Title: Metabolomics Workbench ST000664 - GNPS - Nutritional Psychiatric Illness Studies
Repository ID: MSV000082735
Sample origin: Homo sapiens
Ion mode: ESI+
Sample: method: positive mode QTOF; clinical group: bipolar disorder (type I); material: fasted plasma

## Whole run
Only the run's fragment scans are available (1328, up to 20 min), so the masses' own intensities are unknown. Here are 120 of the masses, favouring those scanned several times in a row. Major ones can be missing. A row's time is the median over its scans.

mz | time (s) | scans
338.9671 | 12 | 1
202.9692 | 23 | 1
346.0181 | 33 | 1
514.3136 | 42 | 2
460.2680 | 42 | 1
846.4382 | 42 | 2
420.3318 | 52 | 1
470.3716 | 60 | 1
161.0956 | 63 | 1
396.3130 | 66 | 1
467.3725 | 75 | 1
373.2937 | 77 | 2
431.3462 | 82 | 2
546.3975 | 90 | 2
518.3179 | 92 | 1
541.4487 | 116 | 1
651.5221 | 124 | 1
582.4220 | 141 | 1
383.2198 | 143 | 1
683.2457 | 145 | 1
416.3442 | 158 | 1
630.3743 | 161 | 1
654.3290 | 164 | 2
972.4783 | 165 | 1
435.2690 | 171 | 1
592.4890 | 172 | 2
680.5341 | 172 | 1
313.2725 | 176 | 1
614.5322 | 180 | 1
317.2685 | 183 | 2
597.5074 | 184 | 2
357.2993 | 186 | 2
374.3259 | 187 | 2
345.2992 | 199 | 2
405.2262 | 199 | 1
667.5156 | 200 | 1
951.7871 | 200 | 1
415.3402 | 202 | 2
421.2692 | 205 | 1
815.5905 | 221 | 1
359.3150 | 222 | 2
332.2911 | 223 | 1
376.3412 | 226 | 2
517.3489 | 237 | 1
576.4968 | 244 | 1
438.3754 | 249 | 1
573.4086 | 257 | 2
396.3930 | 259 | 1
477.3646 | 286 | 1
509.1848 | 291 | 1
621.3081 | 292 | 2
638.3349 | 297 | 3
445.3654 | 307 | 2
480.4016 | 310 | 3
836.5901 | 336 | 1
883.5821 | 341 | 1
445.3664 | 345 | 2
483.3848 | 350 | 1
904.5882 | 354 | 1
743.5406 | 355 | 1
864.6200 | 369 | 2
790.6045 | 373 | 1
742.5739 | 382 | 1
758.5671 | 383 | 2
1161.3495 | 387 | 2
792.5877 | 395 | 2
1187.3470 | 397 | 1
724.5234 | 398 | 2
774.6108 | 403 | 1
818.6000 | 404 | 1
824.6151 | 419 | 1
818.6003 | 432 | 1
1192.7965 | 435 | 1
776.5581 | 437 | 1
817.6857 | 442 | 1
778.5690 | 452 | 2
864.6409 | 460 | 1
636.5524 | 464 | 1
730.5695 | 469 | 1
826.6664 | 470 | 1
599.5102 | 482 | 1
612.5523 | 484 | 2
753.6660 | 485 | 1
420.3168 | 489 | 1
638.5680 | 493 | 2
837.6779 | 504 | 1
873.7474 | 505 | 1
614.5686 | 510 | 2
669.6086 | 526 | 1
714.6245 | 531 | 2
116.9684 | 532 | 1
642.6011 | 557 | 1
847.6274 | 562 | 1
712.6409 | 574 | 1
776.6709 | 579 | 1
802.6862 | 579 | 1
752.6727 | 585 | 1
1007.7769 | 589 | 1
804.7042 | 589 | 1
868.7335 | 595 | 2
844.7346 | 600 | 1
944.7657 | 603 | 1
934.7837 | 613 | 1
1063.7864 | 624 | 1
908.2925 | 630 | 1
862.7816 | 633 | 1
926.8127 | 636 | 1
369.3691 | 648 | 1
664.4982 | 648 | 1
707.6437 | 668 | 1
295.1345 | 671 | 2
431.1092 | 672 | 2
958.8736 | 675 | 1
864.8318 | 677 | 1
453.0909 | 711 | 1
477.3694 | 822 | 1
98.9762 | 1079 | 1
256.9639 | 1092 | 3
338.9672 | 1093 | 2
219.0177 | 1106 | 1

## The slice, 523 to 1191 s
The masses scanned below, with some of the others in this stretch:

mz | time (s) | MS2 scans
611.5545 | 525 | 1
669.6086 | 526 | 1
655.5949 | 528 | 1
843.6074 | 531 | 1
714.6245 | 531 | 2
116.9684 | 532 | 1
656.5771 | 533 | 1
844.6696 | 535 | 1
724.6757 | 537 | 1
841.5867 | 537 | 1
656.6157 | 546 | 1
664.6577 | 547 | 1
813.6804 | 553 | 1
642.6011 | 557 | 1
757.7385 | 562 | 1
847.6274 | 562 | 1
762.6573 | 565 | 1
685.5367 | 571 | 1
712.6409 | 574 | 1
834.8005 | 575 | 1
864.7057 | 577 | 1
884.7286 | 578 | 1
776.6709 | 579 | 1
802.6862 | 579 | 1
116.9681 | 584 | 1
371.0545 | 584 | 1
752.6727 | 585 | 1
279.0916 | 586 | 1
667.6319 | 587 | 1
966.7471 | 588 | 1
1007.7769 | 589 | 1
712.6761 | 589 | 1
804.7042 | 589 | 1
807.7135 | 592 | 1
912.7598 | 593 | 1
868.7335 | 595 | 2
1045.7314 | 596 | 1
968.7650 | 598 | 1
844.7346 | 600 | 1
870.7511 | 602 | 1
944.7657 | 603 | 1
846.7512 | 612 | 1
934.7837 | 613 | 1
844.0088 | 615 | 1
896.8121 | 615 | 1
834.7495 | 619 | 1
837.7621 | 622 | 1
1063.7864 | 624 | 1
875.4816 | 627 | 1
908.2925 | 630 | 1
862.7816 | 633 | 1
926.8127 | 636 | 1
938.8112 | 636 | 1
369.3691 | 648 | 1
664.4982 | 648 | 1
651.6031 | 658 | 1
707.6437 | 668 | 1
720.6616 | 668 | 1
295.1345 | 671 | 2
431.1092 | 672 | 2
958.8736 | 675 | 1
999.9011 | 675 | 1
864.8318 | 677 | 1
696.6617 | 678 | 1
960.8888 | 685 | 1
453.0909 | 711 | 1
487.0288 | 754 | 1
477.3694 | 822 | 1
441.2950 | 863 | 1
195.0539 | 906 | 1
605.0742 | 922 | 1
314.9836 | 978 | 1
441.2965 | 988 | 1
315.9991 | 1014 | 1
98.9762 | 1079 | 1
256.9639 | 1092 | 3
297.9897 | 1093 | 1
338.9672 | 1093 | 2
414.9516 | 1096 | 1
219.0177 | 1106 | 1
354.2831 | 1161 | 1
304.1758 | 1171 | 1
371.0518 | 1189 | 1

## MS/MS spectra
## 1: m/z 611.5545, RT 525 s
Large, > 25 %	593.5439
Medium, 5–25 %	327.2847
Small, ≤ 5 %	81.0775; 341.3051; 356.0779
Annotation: Ion formula C38H75O5+; adduct and structure open. This scan alone may not settle the call.

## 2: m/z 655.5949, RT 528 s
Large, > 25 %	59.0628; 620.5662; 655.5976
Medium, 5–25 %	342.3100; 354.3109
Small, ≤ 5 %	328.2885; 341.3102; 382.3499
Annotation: Ion formula C39H79N2O5+; adduct and structure open. This ion alone may not settle the call.
Peak assignments: 620.5662 C39H74NO4+ loss of H2O + NH3 | 655.5976 precursor

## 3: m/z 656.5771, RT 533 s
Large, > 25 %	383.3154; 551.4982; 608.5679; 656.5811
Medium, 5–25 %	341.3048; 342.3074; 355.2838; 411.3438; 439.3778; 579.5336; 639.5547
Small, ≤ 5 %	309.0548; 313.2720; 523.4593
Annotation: Likely formula C39H74O6 ([M+NH4]+, ion C39H78NO6+).
Peak assignments: 313.2720 C19H37O3+ | 341.3048 C21H41O3+ | 355.2838 C21H39O4+ | 383.3154 C23H43O4+ | 439.3778 C27H51O4+ | 579.5336 C37H71O4+ loss of C2H7NO2 | 639.5547 C39H75O6+ loss of NH3 | 656.5811 precursor

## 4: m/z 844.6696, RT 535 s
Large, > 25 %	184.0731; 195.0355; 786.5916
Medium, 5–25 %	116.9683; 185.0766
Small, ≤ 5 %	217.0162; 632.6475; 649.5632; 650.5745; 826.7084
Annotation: Best ion formula, uncertain: C48H95NO8P+. This scan alone may not settle the call.
Peak assignments: 184.0731 C5H15NO4P+ | 650.5745 C40H76NO5+

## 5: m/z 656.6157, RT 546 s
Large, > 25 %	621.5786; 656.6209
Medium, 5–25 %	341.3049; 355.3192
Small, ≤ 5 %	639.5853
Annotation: Best ion formula, uncertain: C40H82NO5+.
Peak assignments: 341.3049 C21H41O3+ | 355.3192 C22H43O3+ | 621.5786 C40H77O4+ loss of H2O + NH3 | 656.6209 precursor

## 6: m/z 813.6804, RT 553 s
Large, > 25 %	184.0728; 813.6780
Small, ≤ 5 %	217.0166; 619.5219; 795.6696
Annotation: Fragments are those of a sphingomyelin. Mass fits SM 42:2;O2, C47H93N2O6P, as [M+H]+.
Peak assignments: 184.0728 C5H15NO4P+ | 619.5219 C34H72N2O5P+ | 795.6696 C47H92N2O5P+ loss of H2O | 813.6780 precursor

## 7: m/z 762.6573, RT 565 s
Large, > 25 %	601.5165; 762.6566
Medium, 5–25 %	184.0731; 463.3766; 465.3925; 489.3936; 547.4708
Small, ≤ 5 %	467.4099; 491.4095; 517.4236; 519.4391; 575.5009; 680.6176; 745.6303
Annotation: Level 3: TG 44:3 | C47H84O6 | [M+NH4]+. Sum composition; the individual chains are not resolved.
Peak assignments: 463.3766 C29H51O4+ | 465.3925 C29H53O4+ | 467.4099 C29H55O4+ | 489.3936 C31H53O4+ | 491.4095 C31H55O4+ | 517.4236 C33H57O4+ | 519.4391 C33H59O4+ | 547.4708 C35H63O4+ | 575.5009 C37H67O4+ | 601.5165 C39H69O4+ | 680.6176 C42H82NO5+ loss of C5H6O | 745.6303 C47H85O6+ loss of NH3 | 762.6566 precursor

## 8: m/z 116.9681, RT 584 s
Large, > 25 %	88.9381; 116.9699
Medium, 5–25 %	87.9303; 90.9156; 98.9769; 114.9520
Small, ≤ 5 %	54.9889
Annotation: Reads as inorganic or metal-containing ion.

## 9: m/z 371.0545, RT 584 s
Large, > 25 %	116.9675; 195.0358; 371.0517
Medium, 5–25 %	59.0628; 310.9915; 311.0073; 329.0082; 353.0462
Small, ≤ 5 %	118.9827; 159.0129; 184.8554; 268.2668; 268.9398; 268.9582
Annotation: Reads as metal adduct ion.

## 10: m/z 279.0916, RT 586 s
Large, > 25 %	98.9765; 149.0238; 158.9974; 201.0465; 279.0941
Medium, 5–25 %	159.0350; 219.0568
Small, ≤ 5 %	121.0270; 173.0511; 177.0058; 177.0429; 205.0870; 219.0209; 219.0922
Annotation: Ion formula C18H16OP+; adduct and structure open.

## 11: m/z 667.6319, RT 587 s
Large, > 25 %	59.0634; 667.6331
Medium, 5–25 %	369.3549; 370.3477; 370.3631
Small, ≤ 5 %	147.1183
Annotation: Best ion formula, uncertain: C41H83N2O4+. This ion alone may not settle the call.

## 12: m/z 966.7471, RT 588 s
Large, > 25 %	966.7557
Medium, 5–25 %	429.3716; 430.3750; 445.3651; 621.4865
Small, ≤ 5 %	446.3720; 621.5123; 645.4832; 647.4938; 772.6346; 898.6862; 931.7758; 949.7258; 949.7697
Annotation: Likely formula C63H96O6 ([M+NH4]+, ion C63H100NO6+).
Peak assignments: 429.3716 C29H49O2+ | 445.3651 C29H49O3+ | 621.4865 C41H65O4+ | 621.5123 C38H69O6+ | 647.4938 C42H65NO4+• | 772.6346 C55H82NO+ | 949.7258 C63H97O6+ loss of NH3 | 966.7557 precursor

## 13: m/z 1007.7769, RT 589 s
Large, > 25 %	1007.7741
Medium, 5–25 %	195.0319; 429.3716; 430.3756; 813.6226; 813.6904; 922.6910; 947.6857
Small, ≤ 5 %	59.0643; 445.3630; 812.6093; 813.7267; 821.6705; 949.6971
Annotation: Best ion formula, uncertain: C65H103N2O6+. This ion alone may not settle the call.
Peak assignments: 445.3630 C24H49N2O5+ | 812.6093 C52H80N2O5+• | 813.6226 C53H83NO5+• | 821.6705 C53H89O6+ | 922.6910 C60H92NO6+ loss of C5H11N | 949.6971 C61H93N2O6+ loss of C4H10 | 1007.7741 precursor

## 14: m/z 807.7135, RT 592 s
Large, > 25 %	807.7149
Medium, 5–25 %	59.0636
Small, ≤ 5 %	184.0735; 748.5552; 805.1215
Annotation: Best ion formula, uncertain: C49H95N2O6+. This ion alone may not settle the call.

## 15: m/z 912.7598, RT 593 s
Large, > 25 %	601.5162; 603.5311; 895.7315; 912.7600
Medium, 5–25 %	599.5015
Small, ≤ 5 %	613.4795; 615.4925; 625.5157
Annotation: Best ion formula, uncertain: C57H102NO7+.
Peak assignments: 599.5015 C39H67O4+ | 601.5162 C39H69O4+ | 603.5311 C39H71O4+ | 613.4795 C39H65O5+ | 912.7600 precursor

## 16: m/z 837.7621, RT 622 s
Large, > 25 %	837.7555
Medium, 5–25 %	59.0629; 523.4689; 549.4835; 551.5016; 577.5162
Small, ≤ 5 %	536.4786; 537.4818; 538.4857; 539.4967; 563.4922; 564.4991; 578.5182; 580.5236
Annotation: Formula: undetermined. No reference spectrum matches. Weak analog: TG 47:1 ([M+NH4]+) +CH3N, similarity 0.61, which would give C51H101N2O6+.

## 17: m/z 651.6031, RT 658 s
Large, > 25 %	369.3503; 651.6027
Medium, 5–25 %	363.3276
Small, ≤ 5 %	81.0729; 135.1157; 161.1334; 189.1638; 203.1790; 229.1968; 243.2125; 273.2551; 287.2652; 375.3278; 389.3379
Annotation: A weak lead: CE 18:1, C45H78O2, [M+H]+.
Peak assignments: 229.1968 C17H25+ | 243.2125 C18H27+ | 363.3276 C24H43O2+ | 369.3503 C27H45+ | 375.3278 C25H43O2+ | 651.6027 precursor

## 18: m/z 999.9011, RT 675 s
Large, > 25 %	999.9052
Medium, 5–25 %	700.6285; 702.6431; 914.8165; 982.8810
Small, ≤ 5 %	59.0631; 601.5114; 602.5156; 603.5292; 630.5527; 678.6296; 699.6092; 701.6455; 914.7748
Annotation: Best ion formula, uncertain: C63H119N2O6+. This ion alone may not settle the call.
Peak assignments: 601.5114 C34H69N2O6+ | 602.5156 C38H68NO4+ | 603.5292 C34H71N2O6+ | 699.6092 C44H79N2O4+ | 700.6285 C45H82NO4+ | 702.6431 C45H84NO4+ | 914.8165 C58H108NO6+ loss of C5H11N | 982.8810 C63H116NO6+ loss of NH3 | 999.9052 precursor

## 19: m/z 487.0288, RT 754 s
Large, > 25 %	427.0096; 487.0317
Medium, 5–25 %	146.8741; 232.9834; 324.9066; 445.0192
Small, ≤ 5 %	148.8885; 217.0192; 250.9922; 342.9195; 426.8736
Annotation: Precursor loses C2H2O to 445.0192, C2H4O2 to 427.0096. Formula: undetermined. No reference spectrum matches.

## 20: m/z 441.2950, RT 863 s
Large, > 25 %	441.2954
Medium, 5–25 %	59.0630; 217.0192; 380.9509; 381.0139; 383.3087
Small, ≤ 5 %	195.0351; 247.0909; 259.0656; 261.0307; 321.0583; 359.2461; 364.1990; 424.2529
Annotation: Best ion formula, uncertain: C26H42NaO4+. This ion alone may not settle the call.

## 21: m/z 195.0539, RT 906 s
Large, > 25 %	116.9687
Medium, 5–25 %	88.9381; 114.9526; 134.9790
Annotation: Reads as inorganic or metal-containing ion.

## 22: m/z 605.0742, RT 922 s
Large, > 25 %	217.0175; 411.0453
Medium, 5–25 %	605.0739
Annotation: Candidate ion formulas, none certain: C18H27N2O17P2+ 0.08. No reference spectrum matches.

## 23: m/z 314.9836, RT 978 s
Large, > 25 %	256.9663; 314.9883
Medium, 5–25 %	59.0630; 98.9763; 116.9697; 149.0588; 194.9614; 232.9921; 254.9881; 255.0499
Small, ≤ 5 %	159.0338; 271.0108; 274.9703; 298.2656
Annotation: Reads as inorganic or metal-containing ion.

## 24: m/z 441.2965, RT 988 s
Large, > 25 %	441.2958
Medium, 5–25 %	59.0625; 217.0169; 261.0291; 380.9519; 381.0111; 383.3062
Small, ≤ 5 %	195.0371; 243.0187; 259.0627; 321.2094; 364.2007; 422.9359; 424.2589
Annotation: Best ion formula, uncertain: C26H42NaO4+. This ion alone may not settle the call.

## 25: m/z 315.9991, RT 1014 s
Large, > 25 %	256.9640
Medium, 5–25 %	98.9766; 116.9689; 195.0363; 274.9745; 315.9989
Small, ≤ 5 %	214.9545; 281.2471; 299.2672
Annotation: Reads as inorganic or metal-containing ion.

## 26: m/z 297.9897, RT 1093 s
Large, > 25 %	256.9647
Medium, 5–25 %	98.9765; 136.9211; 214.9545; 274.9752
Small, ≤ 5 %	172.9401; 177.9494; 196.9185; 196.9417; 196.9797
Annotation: Reads as inorganic or metal-containing ion.

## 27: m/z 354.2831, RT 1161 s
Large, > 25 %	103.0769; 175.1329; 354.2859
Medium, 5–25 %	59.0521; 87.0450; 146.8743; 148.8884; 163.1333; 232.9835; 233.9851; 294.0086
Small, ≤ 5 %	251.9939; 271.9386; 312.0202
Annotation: Likely formula C17H36O6 ([M+NH4]+, ion C17H40NO6+).

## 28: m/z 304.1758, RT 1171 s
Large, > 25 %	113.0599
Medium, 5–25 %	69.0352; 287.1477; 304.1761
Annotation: Likely C=C(C)C(=O)OCCOCCOCCOC(=O)C(=C)C (C14H22O6, [M+NH4]+). Class: Carboxylic acids and derivatives.
Peak assignments: 113.0599 C6H9O2+ from *CCOC(=O)C(=C)C | 287.1477 C14H23O6+ loss of NH3 | 304.1761 precursor
Chance of each structure for C14H22O6 [M+NH4]+: C=C(C)C(=O)OCCOCCOCCOC(=O)C(=C)C (79%) | none of these (21%)

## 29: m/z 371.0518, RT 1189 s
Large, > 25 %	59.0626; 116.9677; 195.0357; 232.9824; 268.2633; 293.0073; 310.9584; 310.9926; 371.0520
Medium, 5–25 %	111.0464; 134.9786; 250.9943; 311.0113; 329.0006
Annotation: Precursor loses C6H6 to 293.0073. Formula: undetermined. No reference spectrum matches.

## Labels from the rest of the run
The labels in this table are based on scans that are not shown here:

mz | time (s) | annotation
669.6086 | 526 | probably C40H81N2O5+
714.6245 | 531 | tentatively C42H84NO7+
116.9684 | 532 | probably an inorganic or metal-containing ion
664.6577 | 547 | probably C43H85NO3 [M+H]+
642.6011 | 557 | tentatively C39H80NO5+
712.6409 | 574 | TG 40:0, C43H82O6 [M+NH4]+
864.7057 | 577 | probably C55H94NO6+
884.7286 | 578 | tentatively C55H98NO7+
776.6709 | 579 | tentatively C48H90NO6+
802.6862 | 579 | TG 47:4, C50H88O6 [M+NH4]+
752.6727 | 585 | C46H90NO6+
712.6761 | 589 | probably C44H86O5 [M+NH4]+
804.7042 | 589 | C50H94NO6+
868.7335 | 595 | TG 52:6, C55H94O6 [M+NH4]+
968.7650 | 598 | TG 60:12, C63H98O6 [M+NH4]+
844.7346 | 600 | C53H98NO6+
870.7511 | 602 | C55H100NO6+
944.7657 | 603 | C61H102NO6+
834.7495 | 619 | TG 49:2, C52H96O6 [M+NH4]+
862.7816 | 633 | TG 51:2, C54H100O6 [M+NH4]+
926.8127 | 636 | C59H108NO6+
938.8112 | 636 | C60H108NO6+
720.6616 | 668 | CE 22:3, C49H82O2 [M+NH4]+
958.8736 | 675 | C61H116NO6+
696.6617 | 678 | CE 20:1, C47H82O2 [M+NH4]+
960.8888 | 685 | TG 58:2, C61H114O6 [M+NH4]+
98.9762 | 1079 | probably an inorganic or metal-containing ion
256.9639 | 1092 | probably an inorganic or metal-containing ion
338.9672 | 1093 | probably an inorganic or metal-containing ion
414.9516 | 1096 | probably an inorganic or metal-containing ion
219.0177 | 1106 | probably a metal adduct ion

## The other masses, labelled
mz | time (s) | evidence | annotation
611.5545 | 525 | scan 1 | probably C38H75O5+
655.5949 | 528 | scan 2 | probably C39H79N2O5+
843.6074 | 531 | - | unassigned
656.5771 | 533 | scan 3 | probably C39H74O6 [M+NH4]+
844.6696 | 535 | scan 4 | tentatively C48H95NO8P+
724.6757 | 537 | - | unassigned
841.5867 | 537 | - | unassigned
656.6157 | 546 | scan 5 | tentatively C40H82NO5+
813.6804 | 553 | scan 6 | SM 42:2;O2, C47H93N2O6P [M+H]+
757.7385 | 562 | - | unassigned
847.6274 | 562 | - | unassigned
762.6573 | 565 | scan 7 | TG 44:3, C47H84O6 [M+NH4]+
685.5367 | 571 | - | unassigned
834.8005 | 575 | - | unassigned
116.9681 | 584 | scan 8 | probably an inorganic or metal-containing ion
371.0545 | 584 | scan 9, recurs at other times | probably a metal adduct ion (perhaps background, or a peak's tail)
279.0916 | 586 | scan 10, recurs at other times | probably C18H16OP+ (perhaps background, or a peak's tail)
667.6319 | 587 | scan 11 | tentatively C41H83N2O4+
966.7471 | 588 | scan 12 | probably C63H96O6 [M+NH4]+
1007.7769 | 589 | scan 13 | tentatively C65H103N2O6+
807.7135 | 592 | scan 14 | tentatively C49H95N2O6+
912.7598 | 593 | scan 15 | tentatively C57H102NO7+
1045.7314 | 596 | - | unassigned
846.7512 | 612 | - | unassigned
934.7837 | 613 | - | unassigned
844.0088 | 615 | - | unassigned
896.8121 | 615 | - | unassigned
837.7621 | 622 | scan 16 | unassigned
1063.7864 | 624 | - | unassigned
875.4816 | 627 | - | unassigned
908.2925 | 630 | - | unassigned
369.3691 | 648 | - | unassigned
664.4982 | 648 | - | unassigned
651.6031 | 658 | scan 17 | tentatively CE 18:1, C45H78O2 [M+H]+
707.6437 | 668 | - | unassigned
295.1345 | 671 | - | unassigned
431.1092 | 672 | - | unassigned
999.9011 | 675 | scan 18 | tentatively C63H119N2O6+
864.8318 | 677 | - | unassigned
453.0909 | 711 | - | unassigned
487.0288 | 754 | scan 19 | unassigned
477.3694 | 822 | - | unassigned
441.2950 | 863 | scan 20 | tentatively C26H42NaO4+
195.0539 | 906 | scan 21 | probably an inorganic or metal-containing ion
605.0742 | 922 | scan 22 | unassigned
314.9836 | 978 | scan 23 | probably an inorganic or metal-containing ion
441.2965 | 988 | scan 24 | tentatively C26H42NaO4+
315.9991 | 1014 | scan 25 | probably an inorganic or metal-containing ion
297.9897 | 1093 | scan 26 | probably an inorganic or metal-containing ion
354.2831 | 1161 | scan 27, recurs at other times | probably C17H36O6 [M+NH4]+ (perhaps background, or a peak's tail)
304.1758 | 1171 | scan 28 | likely C=C(C)C(=O)OCCOCCOCCOC(=O)C(=C)C, C14H22O6 [M+NH4]+, usually a lab contaminant
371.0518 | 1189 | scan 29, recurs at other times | unassigned (perhaps background, or a peak's tail)